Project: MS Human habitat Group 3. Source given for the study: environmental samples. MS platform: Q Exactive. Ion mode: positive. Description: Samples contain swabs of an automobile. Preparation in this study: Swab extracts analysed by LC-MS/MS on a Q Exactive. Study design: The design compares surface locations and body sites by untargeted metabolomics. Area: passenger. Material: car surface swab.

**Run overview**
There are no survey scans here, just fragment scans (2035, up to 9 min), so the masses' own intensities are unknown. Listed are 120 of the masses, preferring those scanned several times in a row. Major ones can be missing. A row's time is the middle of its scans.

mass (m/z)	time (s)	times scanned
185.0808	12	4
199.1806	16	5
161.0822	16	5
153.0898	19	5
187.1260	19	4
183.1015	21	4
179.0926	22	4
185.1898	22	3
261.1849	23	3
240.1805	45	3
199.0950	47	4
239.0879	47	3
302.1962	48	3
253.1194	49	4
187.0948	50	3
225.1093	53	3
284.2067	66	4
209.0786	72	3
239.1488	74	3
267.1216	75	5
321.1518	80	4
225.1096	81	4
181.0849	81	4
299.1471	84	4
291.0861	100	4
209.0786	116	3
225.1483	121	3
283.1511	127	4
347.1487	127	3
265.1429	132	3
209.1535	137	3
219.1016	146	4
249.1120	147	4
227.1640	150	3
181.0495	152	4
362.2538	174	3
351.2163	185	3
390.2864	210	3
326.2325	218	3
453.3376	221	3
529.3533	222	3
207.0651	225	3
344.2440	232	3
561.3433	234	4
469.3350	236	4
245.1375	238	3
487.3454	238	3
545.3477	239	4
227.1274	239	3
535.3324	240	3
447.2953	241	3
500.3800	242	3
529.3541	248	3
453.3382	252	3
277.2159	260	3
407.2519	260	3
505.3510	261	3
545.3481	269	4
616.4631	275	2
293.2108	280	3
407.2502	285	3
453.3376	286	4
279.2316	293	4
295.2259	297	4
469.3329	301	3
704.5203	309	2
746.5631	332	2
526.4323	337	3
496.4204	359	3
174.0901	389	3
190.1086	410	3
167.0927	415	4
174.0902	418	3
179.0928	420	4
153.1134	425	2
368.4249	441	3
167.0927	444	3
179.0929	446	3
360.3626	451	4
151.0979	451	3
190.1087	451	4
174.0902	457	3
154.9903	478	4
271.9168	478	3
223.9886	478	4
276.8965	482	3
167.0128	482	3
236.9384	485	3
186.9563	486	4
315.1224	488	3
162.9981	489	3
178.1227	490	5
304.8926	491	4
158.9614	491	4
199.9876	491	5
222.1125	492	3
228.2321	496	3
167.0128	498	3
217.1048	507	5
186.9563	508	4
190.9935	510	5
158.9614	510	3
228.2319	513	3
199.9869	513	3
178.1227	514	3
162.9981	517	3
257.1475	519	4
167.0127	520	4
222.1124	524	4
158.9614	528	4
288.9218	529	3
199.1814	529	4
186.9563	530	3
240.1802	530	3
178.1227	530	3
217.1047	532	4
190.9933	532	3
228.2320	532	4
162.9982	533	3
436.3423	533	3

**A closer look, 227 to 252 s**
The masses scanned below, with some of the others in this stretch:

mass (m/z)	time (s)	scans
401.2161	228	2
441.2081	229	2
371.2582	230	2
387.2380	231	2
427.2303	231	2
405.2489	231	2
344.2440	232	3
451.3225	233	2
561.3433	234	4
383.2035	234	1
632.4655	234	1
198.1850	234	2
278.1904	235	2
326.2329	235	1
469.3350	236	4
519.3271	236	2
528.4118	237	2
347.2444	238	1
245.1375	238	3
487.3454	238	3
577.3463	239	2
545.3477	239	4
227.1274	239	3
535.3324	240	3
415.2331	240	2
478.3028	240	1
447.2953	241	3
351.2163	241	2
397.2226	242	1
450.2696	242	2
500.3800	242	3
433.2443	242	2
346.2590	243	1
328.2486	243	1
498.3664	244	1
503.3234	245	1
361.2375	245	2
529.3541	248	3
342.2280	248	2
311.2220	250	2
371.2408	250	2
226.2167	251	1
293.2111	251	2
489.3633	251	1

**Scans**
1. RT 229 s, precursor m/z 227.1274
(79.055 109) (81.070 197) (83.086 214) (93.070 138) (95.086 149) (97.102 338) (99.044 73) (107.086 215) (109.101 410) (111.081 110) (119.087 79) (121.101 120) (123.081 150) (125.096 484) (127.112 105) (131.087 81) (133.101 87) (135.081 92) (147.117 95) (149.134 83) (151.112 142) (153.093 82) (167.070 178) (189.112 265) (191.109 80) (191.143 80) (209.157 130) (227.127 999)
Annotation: Ion formula C12H19O4+; adduct and structure open. (p = 0.99).
Fragment ions:
  79.055 C6H7+ (loss of C6H12O4)
  81.070 C6H9+ (loss of C6H10O4)
  83.086 C6H11+ (loss of C6H8O4)
  93.070 C7H9+ (loss of C5H10O4)
  95.086 C7H11+ (loss of C5H8O4)
  97.102 C7H13+ (loss of C5H6O4)
  99.044 C5H7O2+ (loss of C7H12O2)
  107.086 C8H11+ (loss of C4H8O4)
  109.101 C8H13+ (loss of C4H6O4)
  111.081 C7H11O+ (loss of C5H8O3)
  121.101 C9H13+ (loss of C3H6O4)
  123.081 C8H11O+ (loss of C4H8O3)
  125.096 C8H13O+ (loss of C4H6O3)
  127.112 C8H15O+ (loss of C4H4O3)
  135.081 C9H11O+ (loss of C3H8O3)
  147.117 C11H15+ (loss of CH4O4)
  151.112 C10H15O+ (loss of C2H4O3)
  167.070 C9H11O3+ (loss of C3H8O)
  189.112 C9H17O4+ (loss of C3H2)
  227.127 precursor

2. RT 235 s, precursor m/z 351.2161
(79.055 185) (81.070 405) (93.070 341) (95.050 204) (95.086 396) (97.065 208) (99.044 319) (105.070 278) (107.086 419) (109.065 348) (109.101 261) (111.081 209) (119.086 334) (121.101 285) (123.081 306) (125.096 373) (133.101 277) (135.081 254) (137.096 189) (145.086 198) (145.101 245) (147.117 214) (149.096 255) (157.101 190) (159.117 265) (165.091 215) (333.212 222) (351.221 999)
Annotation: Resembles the [M+H-H2O]+ spectrum of FA 18:3;O2 (m/z 293.2111); the precursor differs by +C2H2O2. That gives C20H31O5+. The scaffold is a hypothesis.
Fragment ions:
  79.055 C6H7+
  81.070 C6H9+
  93.070 C7H9+
  95.050 C6H7O+
  95.086 C7H11+
  97.065 C6H9O+
  105.070 C8H9+
  107.086 C8H11+
  109.065 C7H9O+
  109.101 C8H13+
  111.081 C7H11O+
  119.086 C9H11+
  121.101 C9H13+
  123.081 C8H11O+
  125.096 C8H13O+
  135.081 C9H11O+
  137.096 C9H13O+
  145.101 C11H13+
  147.117 C11H15+
  149.096 C10H13O+
  157.101 C12H13+ (loss of C8H18O5)
  159.117 C12H15+ (loss of C8H16O5)
  165.091 C10H13O2+ (loss of C10H18O3)
  351.221 precursor

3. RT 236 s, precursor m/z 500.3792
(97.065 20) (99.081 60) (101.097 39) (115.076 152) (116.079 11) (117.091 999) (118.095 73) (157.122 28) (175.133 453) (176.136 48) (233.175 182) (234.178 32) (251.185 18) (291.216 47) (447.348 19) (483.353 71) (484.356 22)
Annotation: [M+NH4]+ of C24H50O9, probably PPG (8), CC(O)COC(C)COC(C)COC(C)COC(C)COC(C)COC(C)COC(C)CO. (p = 0.77).
Fragment ions:
  99.081 C6H11O+
  115.076 C6H11O2+
  117.091 C6H13O2+
  175.133 C9H19O3+
  233.175 C12H25O4+
  483.353 C24H51O9+ (loss of NH3)
Candidates for C24H50O9 [M+NH4]+, with the chance of each:
  PPG (8), CC(O)COC(C)COC(C)COC(C)COC(C)COC(C)COC(C)COC(C)CO, p=77%
  OCCCOCCCOCCCOCCCOCCCOCCCOCCCOCCCO, p=5%
  CC(O)COC(C)COC(C)COC(C)COCC(C)OCC(C)OCC(C)OCC(C)O, p=4%
  none of these, p=14%

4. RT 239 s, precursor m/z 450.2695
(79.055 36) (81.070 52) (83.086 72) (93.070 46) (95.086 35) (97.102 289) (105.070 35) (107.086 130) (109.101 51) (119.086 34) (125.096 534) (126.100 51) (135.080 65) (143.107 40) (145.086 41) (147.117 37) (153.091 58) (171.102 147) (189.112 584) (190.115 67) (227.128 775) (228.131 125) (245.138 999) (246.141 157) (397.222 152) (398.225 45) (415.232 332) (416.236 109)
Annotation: Tentative composition C21H40NO9+.
Fragment ions:
  81.070 C6H9+
  83.086 C6H11+
  93.070 C7H9+
  97.102 C7H13+
  107.086 C8H11+
  109.101 C8H13+
  125.096 C8H13O+
  135.080 C9H11O+
  143.107 C8H15O2+
  145.086 C7H13O3+
  153.091 C9H13O2+
  171.102 C9H15O3+
  189.112 C9H17O4+
  227.128 C12H19O4+
  245.138 C12H21O5+
  397.222 C21H33O7+ (loss of 2 H2O + NH3)
  415.232 C21H35O8+ (loss of H2O + NH3)

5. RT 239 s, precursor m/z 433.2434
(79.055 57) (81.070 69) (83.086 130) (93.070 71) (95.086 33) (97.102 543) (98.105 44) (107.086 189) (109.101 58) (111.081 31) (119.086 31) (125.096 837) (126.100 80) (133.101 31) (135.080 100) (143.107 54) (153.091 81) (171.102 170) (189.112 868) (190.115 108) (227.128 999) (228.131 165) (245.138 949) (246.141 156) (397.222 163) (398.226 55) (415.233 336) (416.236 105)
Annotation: Tentative composition C21H37O9+.
Fragment ions:
  79.055 C6H7+
  81.070 C6H9+
  83.086 C6H11+
  93.070 C7H9+
  97.102 C7H13+
  107.086 C8H11+
  109.101 C8H13+
  125.096 C8H13O+
  135.080 C9H11O+
  143.107 C8H15O2+
  153.091 C9H13O2+
  171.102 C9H15O3+
  189.112 C9H17O4+
  227.128 C12H19O4+
  245.138 C12H21O5+ (loss of C9H16O4)
  397.222 C21H33O7+ (loss of 2 H2O)
  415.233 C21H35O8+ (loss of H2O)

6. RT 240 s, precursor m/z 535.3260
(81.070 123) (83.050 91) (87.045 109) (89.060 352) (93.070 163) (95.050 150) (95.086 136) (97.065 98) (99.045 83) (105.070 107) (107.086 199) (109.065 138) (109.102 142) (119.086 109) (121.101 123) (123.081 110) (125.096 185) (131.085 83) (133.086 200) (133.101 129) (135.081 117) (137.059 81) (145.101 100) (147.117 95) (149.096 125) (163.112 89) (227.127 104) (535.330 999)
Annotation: Precursor ion composition C30H47O8+; no structure assigned.
Fragment ions:
  81.070 C6H9+
  83.050 C5H7O+
  87.045 C4H7O2+
  93.070 C7H9+
  95.050 C6H7O+
  95.086 C7H11+
  97.065 C6H9O+
  99.045 C5H7O2+
  105.070 C8H9+
  107.086 C8H11+
  109.065 C7H9O+
  109.102 C8H13+
  119.086 C9H11+
  121.101 C9H13+
  123.081 C8H11O+
  125.096 C8H13O+
  131.085 C10H11+
  135.081 C9H11O+
  137.059 C8H9O2+
  145.101 C11H13+
  147.117 C11H15+
  149.096 C10H13O+
  163.112 C11H15O+
  535.330 precursor

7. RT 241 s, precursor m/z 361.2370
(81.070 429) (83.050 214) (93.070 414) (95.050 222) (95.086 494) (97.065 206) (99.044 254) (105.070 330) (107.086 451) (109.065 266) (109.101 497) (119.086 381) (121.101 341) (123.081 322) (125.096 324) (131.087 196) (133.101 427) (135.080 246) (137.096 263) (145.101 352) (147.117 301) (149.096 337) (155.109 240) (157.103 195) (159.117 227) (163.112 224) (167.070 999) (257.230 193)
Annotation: Ion formula C22H33O4+; adduct and structure open. (p = 0.99).
Fragment ions:
  81.070 C6H9+
  83.050 C5H7O+
  93.070 C7H9+
  95.050 C6H7O+
  95.086 C7H11+
  97.065 C6H9O+
  99.044 C5H7O2+
  105.070 C8H9+
  107.086 C8H11+
  109.065 C7H9O+
  109.101 C8H13+
  119.086 C9H11+
  121.101 C9H13+
  123.081 C8H11O+
  125.096 C8H13O+
  135.080 C9H11O+
  137.096 C9H13O+
  145.101 C11H13+
  147.117 C11H15+
  149.096 C10H13O+
  159.117 C12H15+
  163.112 C11H15O+ (loss of C11H18O3)
  167.070 C9H11O3+ (loss of C13H22O)

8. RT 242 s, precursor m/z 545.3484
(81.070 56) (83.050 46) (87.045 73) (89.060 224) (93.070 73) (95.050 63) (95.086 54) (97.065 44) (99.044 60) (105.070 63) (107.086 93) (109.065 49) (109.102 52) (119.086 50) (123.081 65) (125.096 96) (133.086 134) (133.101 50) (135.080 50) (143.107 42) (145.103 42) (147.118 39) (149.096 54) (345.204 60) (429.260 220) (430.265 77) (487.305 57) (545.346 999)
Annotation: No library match. No formula scored well. By mass alone: 149.096 C10H13O+, 143.107 C8H15O2+, 125.096 C8H13O+, 123.081 C8H11O+, 119.086 C9H11+, 109.102 C8H13+, 109.065 C7H9O+, 107.086 C8H11+, 105.070 C8H9+, 99.044 C5H7O2+, 97.065 C6H9O+, 95.086 C7H11+, 95.050 C6H7O+, 93.070 C7H9+, 89.060 C4H9O2+, 87.045 C4H7O2+, 83.050 C5H7O+, 81.070 C6H9+. Possible markers: 89.060 (polyethylene glycol unit).

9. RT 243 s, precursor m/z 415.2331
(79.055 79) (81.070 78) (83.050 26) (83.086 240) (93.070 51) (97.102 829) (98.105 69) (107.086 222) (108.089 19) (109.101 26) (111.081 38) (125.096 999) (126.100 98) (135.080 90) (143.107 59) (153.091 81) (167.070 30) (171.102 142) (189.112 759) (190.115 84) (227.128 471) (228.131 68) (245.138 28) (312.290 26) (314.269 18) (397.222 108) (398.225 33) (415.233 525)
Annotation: Ion formula C21H35O8+; adduct and structure open. (p = 0.94).
Fragment ions:
  79.055 C6H7+
  81.070 C6H9+
  83.086 C6H11+
  93.070 C7H9+
  97.102 C7H13+
  107.086 C8H11+
  125.096 C8H13O+
  135.080 C9H11O+
  143.107 C8H15O2+
  153.091 C9H13O2+
  171.102 C9H15O3+
  189.112 C9H17O4+
  227.128 C12H19O4+ (loss of C9H16O4)
  397.222 C21H33O7+ (loss of H2O)
  415.233 precursor

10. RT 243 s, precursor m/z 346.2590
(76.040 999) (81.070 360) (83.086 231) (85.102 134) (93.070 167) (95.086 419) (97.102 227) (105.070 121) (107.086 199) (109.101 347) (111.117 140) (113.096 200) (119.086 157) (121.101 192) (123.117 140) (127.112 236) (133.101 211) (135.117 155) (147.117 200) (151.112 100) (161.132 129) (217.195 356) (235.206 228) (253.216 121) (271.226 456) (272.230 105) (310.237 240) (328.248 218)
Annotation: Likely formula C18H35NO5 ([M+H]+, ion C18H36NO5+). (p = 0.99).
Fragment ions:
  76.040 C2H6NO2+
  81.070 C6H9+
  83.086 C6H11+
  85.102 C6H13+
  93.070 C7H9+
  95.086 C7H11+
  97.102 C7H13+
  105.070 C8H9+
  107.086 C8H11+
  109.101 C8H13+
  111.117 C8H15+
  113.096 C7H13O+
  119.086 C9H11+
  121.101 C9H13+
  123.117 C9H15+
  127.112 C8H15O+
  135.117 C10H15+
  147.117 C11H15+
  151.112 C10H15O+
  161.132 C12H17+
  217.195 C16H25+
  235.206 C16H27O+
  253.216 C16H29O2+ (loss of C2H7NO3)
  271.226 C16H31O3+ (loss of C2H5NO2)
  310.237 C18H32NO3+ (loss of 2 H2O)
  328.248 C18H34NO4+ (loss of H2O)

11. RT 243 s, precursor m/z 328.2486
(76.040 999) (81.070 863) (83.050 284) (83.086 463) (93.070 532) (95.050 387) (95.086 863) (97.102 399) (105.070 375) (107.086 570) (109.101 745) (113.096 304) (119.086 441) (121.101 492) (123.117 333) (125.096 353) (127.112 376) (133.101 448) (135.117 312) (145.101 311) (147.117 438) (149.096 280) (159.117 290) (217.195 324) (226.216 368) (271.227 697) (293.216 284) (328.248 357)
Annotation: Elutes with scan 10, and the two masses fit one molecule, C18H35NO5, as [M+H]+ there and [M+H-H2O]+ here. That would make the ion C18H34NO4+.
Fragment ions:
  76.040 C2H6NO2+
  81.070 C6H9+
  83.050 C5H7O+
  83.086 C6H11+
  93.070 C7H9+
  95.050 C6H7O+
  95.086 C7H11+
  97.102 C7H13+
  105.070 C8H9+
  107.086 C8H11+
  109.101 C8H13+
  113.096 C7H13O+
  119.086 C9H11+
  121.101 C9H13+
  123.117 C9H15+
  125.096 C8H13O+
  127.112 C8H15O+
  135.117 C10H15+ (loss of C8H19NO4)
  145.101 C11H13+
  147.117 C11H15+
  149.096 C10H13O+
  159.117 C12H15+
  217.195 C16H25+
  226.216 C14H28NO+ (loss of C4H6O3)
  271.227 C16H31O3+ (loss of C2H3NO)
  328.248 precursor

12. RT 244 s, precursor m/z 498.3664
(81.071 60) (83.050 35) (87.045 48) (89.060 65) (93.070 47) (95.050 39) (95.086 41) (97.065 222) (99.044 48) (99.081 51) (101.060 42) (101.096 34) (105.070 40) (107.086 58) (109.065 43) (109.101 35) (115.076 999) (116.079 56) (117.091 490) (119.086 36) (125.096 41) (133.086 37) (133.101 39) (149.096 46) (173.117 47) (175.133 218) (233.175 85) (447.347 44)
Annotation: Likely formula C24H48O9 ([M+NH4]+, ion C24H52NO9+). (p = 0.91).
Fragment ions:
  81.071 C6H9+
  87.045 C4H7O2+
  89.060 C4H9O2+
  93.070 C7H9+
  95.086 C7H11+
  97.065 C6H9O+
  99.044 C5H7O2+
  99.081 C6H11O+
  101.060 C5H9O2+
  105.070 C8H9+
  107.086 C8H11+
  109.065 C7H9O+
  115.076 C6H11O2+
  117.091 C6H13O2+
  125.096 C8H13O+
  149.096 C10H13O+
  173.117 C9H17O3+
  175.133 C9H19O3+
  233.175 C12H25O4+

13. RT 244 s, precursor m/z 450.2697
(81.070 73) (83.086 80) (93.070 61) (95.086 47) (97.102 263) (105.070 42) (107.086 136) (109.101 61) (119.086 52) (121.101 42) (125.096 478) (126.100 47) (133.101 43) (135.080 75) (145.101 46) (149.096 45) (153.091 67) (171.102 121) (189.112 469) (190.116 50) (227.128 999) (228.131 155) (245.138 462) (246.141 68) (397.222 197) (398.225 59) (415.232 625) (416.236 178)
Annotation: Tentative composition C21H40NO9+.
Fragment ions:
  81.070 C6H9+
  83.086 C6H11+
  93.070 C7H9+
  95.086 C7H11+
  97.102 C7H13+
  105.070 C8H9+
  107.086 C8H11+
  109.101 C8H13+
  119.086 C9H11+
  121.101 C9H13+
  125.096 C8H13O+
  135.080 C9H11O+
  145.101 C11H13+
  149.096 C10H13O+
  153.091 C9H13O2+
  171.102 C9H15O3+
  189.112 C9H17O4+
  227.128 C12H19O4+
  245.138 C12H21O5+
  397.222 C21H33O7+ (loss of 2 H2O + NH3)
  415.232 C21H35O8+ (loss of H2O + NH3)

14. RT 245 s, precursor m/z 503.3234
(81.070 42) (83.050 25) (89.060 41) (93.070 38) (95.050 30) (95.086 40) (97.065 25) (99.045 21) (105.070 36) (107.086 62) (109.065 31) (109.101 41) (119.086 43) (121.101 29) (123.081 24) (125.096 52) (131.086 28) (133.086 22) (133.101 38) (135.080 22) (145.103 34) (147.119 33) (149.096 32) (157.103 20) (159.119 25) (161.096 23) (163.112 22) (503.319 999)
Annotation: Appears at about the same time as scan 12, and together they fit one molecule, C24H48O9, as [M+NH4]+ there and [M+Na]+ here. Without that clue: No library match. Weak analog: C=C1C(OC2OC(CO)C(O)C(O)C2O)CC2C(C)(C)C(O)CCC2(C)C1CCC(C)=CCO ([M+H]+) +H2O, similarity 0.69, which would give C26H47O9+. No formula scored well. By mass alone: 131.086 C10H11+, 125.096 C8H13O+, 123.081 C8H11O+, 121.101 C9H13+, 119.086 C9H11+, 109.101 C8H13+, 109.065 C7H9O+, 107.086 C8H11+, 105.070 C8H9+, 99.045 C5H7O2+, 97.065 C6H9O+, 95.086 C7H11+, 95.050 C6H7O+, 93.070 C7H9+, 89.060 C4H9O2+, 83.050 C5H7O+, 81.070 C6H9+. Possible markers: 89.060 (polyethylene glycol unit).

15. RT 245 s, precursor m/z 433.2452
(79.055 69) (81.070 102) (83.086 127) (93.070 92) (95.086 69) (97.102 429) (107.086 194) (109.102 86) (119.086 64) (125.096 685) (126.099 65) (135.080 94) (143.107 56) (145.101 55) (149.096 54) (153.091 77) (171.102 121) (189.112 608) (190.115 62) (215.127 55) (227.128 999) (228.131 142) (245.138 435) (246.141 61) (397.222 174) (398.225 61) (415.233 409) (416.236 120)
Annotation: Reads as magnesium adduct ion (MgC18H39N3O5S+). (p = 0.54)

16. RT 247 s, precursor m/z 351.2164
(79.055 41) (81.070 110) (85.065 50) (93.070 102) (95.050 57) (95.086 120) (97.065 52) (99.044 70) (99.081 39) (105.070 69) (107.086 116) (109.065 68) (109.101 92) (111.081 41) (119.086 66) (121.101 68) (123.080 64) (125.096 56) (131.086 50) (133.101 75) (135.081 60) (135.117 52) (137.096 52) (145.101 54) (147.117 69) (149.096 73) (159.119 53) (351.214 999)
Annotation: [M+H]+ of C20H30O5; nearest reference CC1C2=CC(=O)OC2(O)CC2C1C(O)CC1C(C)(CO)CCCC21C, or a close isomer.
Fragment ions:
  79.055 C6H7+
  81.070 C6H9+
  93.070 C7H9+
  95.050 C6H7O+
  95.086 C7H11+
  97.065 C6H9O+
  105.070 C8H9+
  107.086 C8H11+
  109.065 C7H9O+
  109.101 C8H13+
  119.086 C9H11+
  121.101 C9H13+
  123.080 C8H11O+
  131.086 C10H11+
  135.081 C9H11O+
  135.117 C10H15+
  145.101 C11H13+
  147.117 C11H15+
  149.096 C10H13O+
  351.214 precursor

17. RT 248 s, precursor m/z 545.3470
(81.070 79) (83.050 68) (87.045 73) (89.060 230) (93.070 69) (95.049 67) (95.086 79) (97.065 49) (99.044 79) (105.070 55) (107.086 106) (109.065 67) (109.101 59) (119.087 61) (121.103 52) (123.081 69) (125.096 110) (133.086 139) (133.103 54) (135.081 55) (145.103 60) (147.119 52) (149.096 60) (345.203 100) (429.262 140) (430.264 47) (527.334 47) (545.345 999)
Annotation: Tentative composition C30H50NaO7+. This scan alone may not settle the call. (p = 0.67).
Fragment ions:
  81.070 C6H9+
  83.050 C5H7O+
  87.045 C4H7O2+
  93.070 C7H9+
  95.049 C6H7O+
  95.086 C7H11+
  97.065 C6H9O+
  99.044 C5H7O2+
  105.070 C8H9+
  107.086 C8H11+
  109.065 C7H9O+
  109.101 C8H13+
  123.081 C8H11O+
  125.096 C8H13O+
  135.081 C9H11O+
  149.096 C10H13O+
  345.203 C19H30NaO4+
  429.262 C24H38NaO5+ (loss of C6H12O2)
  527.334 C30H48NaO6+ (loss of H2O)
  545.345 precursor

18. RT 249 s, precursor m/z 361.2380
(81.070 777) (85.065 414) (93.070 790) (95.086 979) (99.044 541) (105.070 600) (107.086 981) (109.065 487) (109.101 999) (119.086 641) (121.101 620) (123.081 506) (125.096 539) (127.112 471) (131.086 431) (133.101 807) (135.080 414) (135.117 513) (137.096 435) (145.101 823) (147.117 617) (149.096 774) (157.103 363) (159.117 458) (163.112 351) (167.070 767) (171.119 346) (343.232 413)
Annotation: Ion formula C22H33O4+; adduct and structure open. (p = 1.00).
Fragment ions:
  81.070 C6H9+
  85.065 C5H9O+
  93.070 C7H9+
  95.086 C7H11+
  99.044 C5H7O2+
  105.070 C8H9+
  107.086 C8H11+
  109.065 C7H9O+
  109.101 C8H13+
  119.086 C9H11+
  121.101 C9H13+
  123.081 C8H11O+
  125.096 C8H13O+
  127.112 C8H15O+
  131.086 C10H11+
  135.080 C9H11O+
  135.117 C10H15+
  137.096 C9H13O+
  145.101 C11H13+
  147.117 C11H15+
  149.096 C10H13O+
  159.117 C12H15+
  163.112 C11H15O+ (loss of C11H18O3)
  167.070 C9H11O3+ (loss of C13H22O)

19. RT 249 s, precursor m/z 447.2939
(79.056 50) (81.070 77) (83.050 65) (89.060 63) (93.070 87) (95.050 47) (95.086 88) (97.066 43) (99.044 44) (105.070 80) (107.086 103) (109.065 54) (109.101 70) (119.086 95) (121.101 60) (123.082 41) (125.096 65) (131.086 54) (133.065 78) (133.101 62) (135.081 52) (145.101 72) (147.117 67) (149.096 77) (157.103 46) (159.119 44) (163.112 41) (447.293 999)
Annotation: Likely formula C21H44O8 ([M+Na]+, ion C21H44NaO8+). Another ion of the same compound would help confirm this. (p = 0.74).
Fragment ions:
  81.070 C6H9+
  83.050 C5H7O+
  89.060 C4H9O2+
  93.070 C7H9+
  95.050 C6H7O+
  95.086 C7H11+
  99.044 C5H7O2+
  105.070 C8H9+
  107.086 C8H11+
  109.065 C7H9O+
  109.101 C8H13+
  119.086 C9H11+
  121.101 C9H13+
  125.096 C8H13O+
  131.086 C10H11+
  133.065 C9H9O+
  135.081 C9H11O+
  145.101 C11H13+
  147.117 C11H15+
  149.096 C10H13O+
  163.112 C11H15O+
  447.293 precursor

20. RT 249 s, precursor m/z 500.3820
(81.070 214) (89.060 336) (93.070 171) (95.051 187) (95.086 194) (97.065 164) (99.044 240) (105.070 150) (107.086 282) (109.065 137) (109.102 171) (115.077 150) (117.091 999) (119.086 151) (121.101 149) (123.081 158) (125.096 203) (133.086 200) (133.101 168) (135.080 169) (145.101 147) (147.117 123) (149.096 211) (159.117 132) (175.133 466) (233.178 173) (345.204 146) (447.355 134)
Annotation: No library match. No formula scored well. By mass alone: 159.117 C12H15+, 147.117 C11H15+, 145.101 C11H13+, 125.096 C8H13O+, 123.081 C8H11O+, 121.101 C9H13+, 119.086 C9H11+, 117.091 C6H13O2+, 109.102 C8H13+, 109.065 C7H9O+, 107.086 C8H11+, 105.070 C8H9+, 99.044 C5H7O2+, 97.065 C6H9O+, 95.086 C7H11+, 93.070 C7H9+, 89.060 C4H9O2+, 81.070 C6H9+. Possible markers: 89.060 (polyethylene glycol unit).

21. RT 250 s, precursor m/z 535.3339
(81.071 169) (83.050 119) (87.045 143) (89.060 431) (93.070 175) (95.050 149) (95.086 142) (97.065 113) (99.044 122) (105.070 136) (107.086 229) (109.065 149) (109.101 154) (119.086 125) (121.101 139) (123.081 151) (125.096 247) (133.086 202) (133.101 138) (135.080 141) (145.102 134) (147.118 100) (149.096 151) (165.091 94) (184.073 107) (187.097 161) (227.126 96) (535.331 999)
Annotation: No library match. No formula scored well. By mass alone: 125.096 C8H13O+, 123.081 C8H11O+, 121.101 C9H13+, 119.086 C9H11+, 109.101 C8H13+, 109.065 C7H9O+, 107.086 C8H11+, 105.070 C8H9+, 99.044 C5H7O2+, 97.065 C6H9O+, 95.086 C7H11+, 95.050 C6H7O+, 93.070 C7H9+, 89.060 C4H9O2+, 87.045 C4H7O2+, 83.050 C5H7O+, 81.071 C6H9+. Possible markers: 89.060 (polyethylene glycol unit).

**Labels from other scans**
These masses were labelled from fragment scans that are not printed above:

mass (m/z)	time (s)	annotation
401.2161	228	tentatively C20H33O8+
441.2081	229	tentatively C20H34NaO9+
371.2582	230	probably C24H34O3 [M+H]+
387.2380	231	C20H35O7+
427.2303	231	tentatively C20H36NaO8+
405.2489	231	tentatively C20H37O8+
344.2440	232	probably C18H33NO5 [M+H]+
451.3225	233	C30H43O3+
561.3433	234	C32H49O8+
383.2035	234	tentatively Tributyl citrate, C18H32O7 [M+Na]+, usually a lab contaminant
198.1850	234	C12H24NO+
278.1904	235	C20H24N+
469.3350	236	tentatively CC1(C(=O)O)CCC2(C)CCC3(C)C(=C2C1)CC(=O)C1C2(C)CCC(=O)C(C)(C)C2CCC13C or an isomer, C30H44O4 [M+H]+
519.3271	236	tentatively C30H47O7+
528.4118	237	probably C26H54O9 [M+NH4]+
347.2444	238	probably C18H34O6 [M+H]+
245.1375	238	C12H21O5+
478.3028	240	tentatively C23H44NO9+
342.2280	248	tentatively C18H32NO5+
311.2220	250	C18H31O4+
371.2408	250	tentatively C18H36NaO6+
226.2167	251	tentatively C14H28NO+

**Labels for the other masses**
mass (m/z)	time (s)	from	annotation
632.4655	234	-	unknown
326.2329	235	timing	probably [M+H-H2O]+ of the molecule that gives 344.2440 (C18H33NO5)
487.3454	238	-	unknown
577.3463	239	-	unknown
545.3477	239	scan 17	tentatively C30H50NaO7+
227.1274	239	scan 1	C12H19O4+
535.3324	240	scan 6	C30H47O8+
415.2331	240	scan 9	C21H35O8+
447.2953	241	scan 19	probably C21H44O8 [M+Na]+
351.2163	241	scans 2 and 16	tentatively CC1C2=CC(=O)OC2(O)CC2C1C(O)CC1C(C)(CO)CCCC21C or an isomer, C20H30O5 [M+H]+
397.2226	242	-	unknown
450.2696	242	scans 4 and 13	tentatively C21H40NO9+
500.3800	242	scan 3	likely PPG (8), C24H50O9 [M+NH4]+, usually a lab contaminant
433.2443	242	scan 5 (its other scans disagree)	tentatively C21H37O9+
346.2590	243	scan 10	probably C18H35NO5 [M+H]+
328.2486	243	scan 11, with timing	probably [M+H-H2O]+ of the molecule that gives 346.2590 (C18H35NO5)
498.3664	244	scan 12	probably C24H48O9 [M+NH4]+
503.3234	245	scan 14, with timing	probably [M+Na]+ of the molecule that gives 498.3664 (C24H48O9)
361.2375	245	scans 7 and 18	C22H33O4+
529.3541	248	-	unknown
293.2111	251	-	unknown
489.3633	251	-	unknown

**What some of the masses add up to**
- At 232 s, 2 masses probably come from one molecule, C18H33NO5: 344.2440 [M+H]+ and 326.2329 [M+H-H2O]+.
- At 243 s, 2 masses probably come from one molecule, C18H35NO5: 346.2590 [M+H]+ and 328.2486 [M+H-H2O]+.
- At 244 s, 2 masses probably come from one molecule, C24H48O9: 498.3664 [M+NH4]+ and 503.3234 [M+Na]+.